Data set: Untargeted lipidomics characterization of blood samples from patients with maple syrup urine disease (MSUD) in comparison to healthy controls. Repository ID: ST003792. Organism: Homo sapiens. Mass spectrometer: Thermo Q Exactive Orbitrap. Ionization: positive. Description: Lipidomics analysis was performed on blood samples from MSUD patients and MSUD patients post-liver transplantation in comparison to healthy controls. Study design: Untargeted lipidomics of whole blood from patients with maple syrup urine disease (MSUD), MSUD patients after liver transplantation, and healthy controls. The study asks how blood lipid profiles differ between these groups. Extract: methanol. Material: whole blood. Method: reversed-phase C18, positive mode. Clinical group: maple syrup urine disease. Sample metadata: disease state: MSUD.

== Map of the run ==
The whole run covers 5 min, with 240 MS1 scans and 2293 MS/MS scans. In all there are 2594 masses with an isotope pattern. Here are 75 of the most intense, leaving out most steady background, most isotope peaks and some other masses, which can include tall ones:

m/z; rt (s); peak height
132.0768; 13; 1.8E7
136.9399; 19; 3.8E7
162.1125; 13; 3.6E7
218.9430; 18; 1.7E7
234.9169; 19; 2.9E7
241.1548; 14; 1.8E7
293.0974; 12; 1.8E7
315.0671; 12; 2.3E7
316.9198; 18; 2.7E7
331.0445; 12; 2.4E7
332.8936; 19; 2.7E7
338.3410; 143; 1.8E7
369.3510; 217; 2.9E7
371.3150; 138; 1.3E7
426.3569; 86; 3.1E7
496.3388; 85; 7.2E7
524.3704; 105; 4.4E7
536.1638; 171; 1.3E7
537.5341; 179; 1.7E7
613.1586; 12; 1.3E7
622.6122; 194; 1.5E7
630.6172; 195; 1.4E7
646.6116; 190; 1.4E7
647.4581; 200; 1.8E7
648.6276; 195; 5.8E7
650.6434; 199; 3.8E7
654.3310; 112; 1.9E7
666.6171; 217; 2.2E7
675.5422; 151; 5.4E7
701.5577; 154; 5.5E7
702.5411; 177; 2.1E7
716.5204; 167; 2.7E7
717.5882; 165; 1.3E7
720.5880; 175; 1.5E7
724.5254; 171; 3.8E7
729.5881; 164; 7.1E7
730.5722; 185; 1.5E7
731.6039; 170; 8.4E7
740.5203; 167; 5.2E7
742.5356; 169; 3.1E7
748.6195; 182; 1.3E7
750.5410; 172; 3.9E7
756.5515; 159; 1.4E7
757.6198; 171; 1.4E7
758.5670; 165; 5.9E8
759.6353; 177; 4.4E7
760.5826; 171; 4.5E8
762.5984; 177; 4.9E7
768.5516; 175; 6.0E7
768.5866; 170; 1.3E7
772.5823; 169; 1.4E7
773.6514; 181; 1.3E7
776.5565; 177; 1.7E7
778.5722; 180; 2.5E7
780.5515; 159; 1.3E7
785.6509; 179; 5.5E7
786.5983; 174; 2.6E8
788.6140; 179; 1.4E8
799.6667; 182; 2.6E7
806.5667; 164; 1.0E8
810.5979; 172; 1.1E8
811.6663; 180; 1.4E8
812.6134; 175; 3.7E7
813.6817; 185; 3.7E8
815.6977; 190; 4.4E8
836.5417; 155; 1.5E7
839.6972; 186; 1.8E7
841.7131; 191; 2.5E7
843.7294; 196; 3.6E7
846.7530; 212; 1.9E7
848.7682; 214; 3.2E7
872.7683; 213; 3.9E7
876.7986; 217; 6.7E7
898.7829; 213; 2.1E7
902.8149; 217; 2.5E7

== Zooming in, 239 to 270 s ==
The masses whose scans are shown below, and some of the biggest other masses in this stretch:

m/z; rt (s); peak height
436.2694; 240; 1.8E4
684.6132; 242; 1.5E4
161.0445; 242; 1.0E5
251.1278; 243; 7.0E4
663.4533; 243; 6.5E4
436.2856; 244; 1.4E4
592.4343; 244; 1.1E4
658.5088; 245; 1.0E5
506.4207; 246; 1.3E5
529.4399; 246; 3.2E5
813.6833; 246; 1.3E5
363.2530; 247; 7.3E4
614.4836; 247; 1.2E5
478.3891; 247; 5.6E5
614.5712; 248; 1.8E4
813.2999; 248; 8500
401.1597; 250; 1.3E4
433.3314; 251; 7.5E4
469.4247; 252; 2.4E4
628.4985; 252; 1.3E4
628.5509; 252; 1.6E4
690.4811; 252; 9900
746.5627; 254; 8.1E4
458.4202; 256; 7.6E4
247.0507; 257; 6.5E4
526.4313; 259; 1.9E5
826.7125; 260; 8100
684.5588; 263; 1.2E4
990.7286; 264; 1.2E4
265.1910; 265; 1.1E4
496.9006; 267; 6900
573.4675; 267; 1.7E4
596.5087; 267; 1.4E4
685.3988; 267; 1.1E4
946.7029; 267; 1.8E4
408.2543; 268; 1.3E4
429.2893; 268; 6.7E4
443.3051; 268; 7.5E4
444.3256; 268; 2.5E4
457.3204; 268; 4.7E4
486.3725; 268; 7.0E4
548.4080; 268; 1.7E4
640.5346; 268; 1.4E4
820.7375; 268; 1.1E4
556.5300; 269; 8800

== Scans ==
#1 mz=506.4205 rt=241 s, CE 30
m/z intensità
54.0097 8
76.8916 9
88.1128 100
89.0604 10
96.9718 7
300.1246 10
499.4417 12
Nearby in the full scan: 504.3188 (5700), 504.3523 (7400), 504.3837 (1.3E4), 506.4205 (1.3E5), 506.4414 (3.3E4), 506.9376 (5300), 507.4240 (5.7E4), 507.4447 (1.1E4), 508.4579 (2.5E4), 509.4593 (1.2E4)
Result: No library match. Formula candidates: C31H56NO4+, score 0.48.

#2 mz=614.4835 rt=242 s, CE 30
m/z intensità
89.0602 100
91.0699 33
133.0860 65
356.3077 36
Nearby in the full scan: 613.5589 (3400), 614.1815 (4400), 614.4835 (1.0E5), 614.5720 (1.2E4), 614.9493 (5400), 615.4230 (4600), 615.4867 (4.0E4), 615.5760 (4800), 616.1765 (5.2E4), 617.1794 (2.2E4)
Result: [M+NH4]+ of C31H64O10; a weak lead is CCCCCCCCCCCCCOCCOCCOCCOCCOCCOCCOCCOCCOCCO or something close to it. (p = 0.51).
Candidates for C31H64O10 [M+NH4]+, with the chance of each:
0.35 CCCCCCCCCCCCCOCCOCCOCCOCCOCCOCCOCCOCCOCCO
0.03 CCCCCCCOCCOCCOCCOCCOCCOCCOCCOCCOCCOCCCCCC
0.62 something else
Assigned peaks:
m/z 133.0860 C6H13O3+
m/z 89.0602 C4H9O2+

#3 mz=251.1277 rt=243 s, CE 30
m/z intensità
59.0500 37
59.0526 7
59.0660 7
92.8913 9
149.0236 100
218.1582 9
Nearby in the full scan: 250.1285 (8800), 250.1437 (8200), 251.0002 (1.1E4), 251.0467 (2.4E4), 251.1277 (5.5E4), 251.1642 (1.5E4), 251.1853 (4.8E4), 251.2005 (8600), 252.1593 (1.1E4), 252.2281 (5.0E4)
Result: C14H19O4+; most likely C14H18O4 as [M+H]+. No structure assigned. (p = 0.93) Likely class: Benzene and substituted derivatives. This scan alone may not settle the call. The spectrum may be mixed.
Candidates for C14H18O4 [M+H]+, with the chance of each:
0.13 Dipropyl phthalate, CCCOC(=O)c1ccccc1C(=O)OCCC
0.06 2-O-butyl 1-O-ethyl benzene-1,2-dicarboxylate, CCCCOC(=O)c1ccccc1C(=O)OCC
0.03 Diisopropyl phthalate, CC(C)OC(=O)c1ccccc1C(=O)OC(C)C
0.78 something else
Assigned peaks:
m/z 149.0236 C8H5O3+
m/z 59.0500 C3H7O+

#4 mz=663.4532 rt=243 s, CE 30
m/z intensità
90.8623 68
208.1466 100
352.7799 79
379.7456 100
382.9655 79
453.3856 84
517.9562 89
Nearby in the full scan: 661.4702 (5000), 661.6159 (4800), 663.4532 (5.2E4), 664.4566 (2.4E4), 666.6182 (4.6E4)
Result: Composition C42H64O4P+; not identified further. This scan alone may not settle the call. Some main peaks are unassigned, so the spectrum may be mixed.

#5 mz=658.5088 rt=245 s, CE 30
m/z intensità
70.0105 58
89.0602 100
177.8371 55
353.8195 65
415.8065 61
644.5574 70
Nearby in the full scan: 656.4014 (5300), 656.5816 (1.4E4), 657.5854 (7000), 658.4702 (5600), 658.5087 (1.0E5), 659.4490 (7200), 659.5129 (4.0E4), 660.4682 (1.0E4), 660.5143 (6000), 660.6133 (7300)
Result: Tentative composition C33H72NO11+. This scan alone may not settle the call. Some main peaks are unassigned, so the spectrum may be mixed.

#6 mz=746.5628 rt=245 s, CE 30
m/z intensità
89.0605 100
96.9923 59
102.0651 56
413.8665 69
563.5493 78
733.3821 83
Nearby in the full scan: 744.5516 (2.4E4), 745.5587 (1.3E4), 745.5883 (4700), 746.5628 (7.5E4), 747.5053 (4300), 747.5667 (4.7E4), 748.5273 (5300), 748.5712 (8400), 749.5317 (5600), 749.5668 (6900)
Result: Tentative composition C37H80NO13+. This scan alone may not settle the call.

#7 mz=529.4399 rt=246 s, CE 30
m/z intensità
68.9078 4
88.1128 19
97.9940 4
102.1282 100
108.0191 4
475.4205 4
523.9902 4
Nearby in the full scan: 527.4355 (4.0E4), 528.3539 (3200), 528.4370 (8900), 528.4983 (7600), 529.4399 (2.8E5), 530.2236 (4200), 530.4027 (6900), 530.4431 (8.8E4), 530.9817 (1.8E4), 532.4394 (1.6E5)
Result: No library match. Formula: undetermined.

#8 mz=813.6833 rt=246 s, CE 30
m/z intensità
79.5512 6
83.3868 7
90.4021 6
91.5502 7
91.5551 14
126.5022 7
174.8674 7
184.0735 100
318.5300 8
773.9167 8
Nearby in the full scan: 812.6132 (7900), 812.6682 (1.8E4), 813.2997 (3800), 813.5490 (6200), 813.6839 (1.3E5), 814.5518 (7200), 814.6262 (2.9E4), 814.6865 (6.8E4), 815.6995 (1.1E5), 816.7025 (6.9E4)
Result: Probably SM 42:2;O2, C47H93N2O6P, as [M+H]+. (p = 0.89).
Assigned peaks:
m/z 184.0735 C5H15NO4P+

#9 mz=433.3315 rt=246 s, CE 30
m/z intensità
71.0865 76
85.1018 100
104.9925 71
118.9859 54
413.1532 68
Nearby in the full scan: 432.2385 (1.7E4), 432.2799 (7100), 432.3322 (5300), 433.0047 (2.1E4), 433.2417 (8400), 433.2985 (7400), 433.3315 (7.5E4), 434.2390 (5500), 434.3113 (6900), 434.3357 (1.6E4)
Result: Tentative composition C27H45O4+. Some main peaks are unassigned, so the spectrum may be mixed.

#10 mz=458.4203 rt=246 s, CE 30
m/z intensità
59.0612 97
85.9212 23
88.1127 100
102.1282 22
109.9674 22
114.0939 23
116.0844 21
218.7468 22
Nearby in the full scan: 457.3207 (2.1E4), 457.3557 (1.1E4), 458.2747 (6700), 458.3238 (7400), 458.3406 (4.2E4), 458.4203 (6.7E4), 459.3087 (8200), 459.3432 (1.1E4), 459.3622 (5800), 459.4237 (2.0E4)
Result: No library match. Formula: undetermined.

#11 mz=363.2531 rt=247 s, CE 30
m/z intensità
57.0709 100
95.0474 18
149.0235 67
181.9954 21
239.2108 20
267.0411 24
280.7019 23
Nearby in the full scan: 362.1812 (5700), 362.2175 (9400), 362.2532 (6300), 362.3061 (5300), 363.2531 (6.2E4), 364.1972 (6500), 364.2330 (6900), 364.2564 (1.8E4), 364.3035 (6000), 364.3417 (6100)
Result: Tentative composition C22H35O4+. (p = 0.71).
Candidates for C22H34O4 [M+H]+, with the chance of each:
0.25 Diisoheptyl phthalate, CC(C)CCCCOC(=O)c1ccccc1C(=O)OCCCCC(C)C
0.10 Diheptyl phthalate, CCCCCCCOC(=O)c1ccccc1C(=O)OCCCCCCC
0.65 something else
Assigned peaks:
m/z 149.0235 C8H5O3+
m/z 57.0709 C4H9+

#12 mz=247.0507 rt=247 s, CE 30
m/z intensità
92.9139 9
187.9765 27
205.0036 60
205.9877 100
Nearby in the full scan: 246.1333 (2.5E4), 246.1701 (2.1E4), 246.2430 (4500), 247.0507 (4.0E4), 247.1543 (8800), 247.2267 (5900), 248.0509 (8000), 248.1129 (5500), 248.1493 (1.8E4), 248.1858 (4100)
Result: Likely inorganic or metal-containing ion. (p = 0.80)

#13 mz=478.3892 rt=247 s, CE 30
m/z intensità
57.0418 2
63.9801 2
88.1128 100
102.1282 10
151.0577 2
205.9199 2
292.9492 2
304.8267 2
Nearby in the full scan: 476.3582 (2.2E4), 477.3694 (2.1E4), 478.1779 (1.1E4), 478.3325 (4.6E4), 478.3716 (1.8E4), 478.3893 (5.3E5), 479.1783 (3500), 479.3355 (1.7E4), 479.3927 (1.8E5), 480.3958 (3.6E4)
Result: Composition C29H52NO4+; not identified further. This scan alone may not settle the call. (p = 0.95).
Assigned peaks:
m/z 102.1282 C6H16N+
m/z 88.1128 C5H14N+

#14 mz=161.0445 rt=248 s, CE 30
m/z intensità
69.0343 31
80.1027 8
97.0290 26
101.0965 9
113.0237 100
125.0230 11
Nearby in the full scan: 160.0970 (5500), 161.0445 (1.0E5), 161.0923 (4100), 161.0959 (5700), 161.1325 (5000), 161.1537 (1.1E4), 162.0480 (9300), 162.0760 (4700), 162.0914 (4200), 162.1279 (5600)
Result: Tentative composition C6H9O5+. (p = 0.88).
Candidates for C6H8O5 [M+H]+, with the chance of each:
0.13 2-(1,2-dihydroxyethyl)-4-hydroxy-2H-furan-5-one, O=C1OC(C(O)CO)C=C1O
0.05 2-[(1S)-1,2-dihydroxyethyl]-3-hydroxy-2H-furan-5-one, O=C1C=C(O)C(C(O)CO)O1
0.82 something else
Assigned peaks:
m/z 125.0230 C6H5O3+ (2 H2O lost)
m/z 113.0237 C5H5O3+ (CH4O2 lost)
m/z 97.0290 C5H5O2+ (CH2O2 + H2O lost)
m/z 69.0343 C4H5O+ (C2H4O4 lost)

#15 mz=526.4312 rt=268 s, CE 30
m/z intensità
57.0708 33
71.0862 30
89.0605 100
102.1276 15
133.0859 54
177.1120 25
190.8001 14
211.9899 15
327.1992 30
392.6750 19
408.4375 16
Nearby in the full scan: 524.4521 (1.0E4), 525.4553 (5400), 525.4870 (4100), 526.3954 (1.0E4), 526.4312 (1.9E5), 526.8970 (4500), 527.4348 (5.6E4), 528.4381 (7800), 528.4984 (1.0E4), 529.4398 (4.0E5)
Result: C27H60NO8+; most likely C27H56O8 as [M+NH4]+. No structure assigned. (p = 0.95).
Candidates for C27H56O8 [M+NH4]+, with the chance of each:
0.63 CCCCCCCCCCCCCOCCOCCOCCOCCOCCOCCOCCO
0.04 CC(C)CCCCCCCCCCOCCOCCOCCOCCOCCOCCOCCO
0.33 something else
Assigned peaks:
m/z 71.0862 C5H11+
m/z 57.0708 C4H9+

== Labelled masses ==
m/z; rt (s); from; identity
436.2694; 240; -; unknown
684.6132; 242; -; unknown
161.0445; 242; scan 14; tentatively C6H9O5+
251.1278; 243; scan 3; probably C14H18O4 [M+H]+ (the spectrum may be mixed)
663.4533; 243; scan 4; probably C42H64O4P+ (the spectrum may be mixed)
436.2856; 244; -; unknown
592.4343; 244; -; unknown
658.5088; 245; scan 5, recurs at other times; tentatively C33H72NO11+ (the spectrum may be mixed) (perhaps background, or a peak's tail)
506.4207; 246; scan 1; unknown
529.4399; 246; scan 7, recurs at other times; unknown (perhaps background, or a peak's tail)
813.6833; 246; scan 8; likely SM 42:2;O2, C47H93N2O6P [M+H]+
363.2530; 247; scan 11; tentatively C22H35O4+
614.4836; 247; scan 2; tentatively CCCCCCCCCCCCCOCCOCCOCCOCCOCCOCCOCCOCCOCCO or an isomer, C31H64O10 [M+NH4]+, usually a lab contaminant
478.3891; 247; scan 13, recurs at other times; probably C29H52NO4+ (perhaps background, or a peak's tail)
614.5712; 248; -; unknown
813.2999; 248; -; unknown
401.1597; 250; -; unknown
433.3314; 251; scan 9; tentatively C27H45O4+ (the spectrum may be mixed)
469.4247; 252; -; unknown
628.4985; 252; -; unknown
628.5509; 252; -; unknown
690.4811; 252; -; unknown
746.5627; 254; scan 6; tentatively C37H80NO13+
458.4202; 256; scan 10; unknown
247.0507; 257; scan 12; probably an inorganic or metal-containing ion
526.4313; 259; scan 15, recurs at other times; probably C27H56O8 [M+NH4]+ (perhaps background, or a peak's tail)
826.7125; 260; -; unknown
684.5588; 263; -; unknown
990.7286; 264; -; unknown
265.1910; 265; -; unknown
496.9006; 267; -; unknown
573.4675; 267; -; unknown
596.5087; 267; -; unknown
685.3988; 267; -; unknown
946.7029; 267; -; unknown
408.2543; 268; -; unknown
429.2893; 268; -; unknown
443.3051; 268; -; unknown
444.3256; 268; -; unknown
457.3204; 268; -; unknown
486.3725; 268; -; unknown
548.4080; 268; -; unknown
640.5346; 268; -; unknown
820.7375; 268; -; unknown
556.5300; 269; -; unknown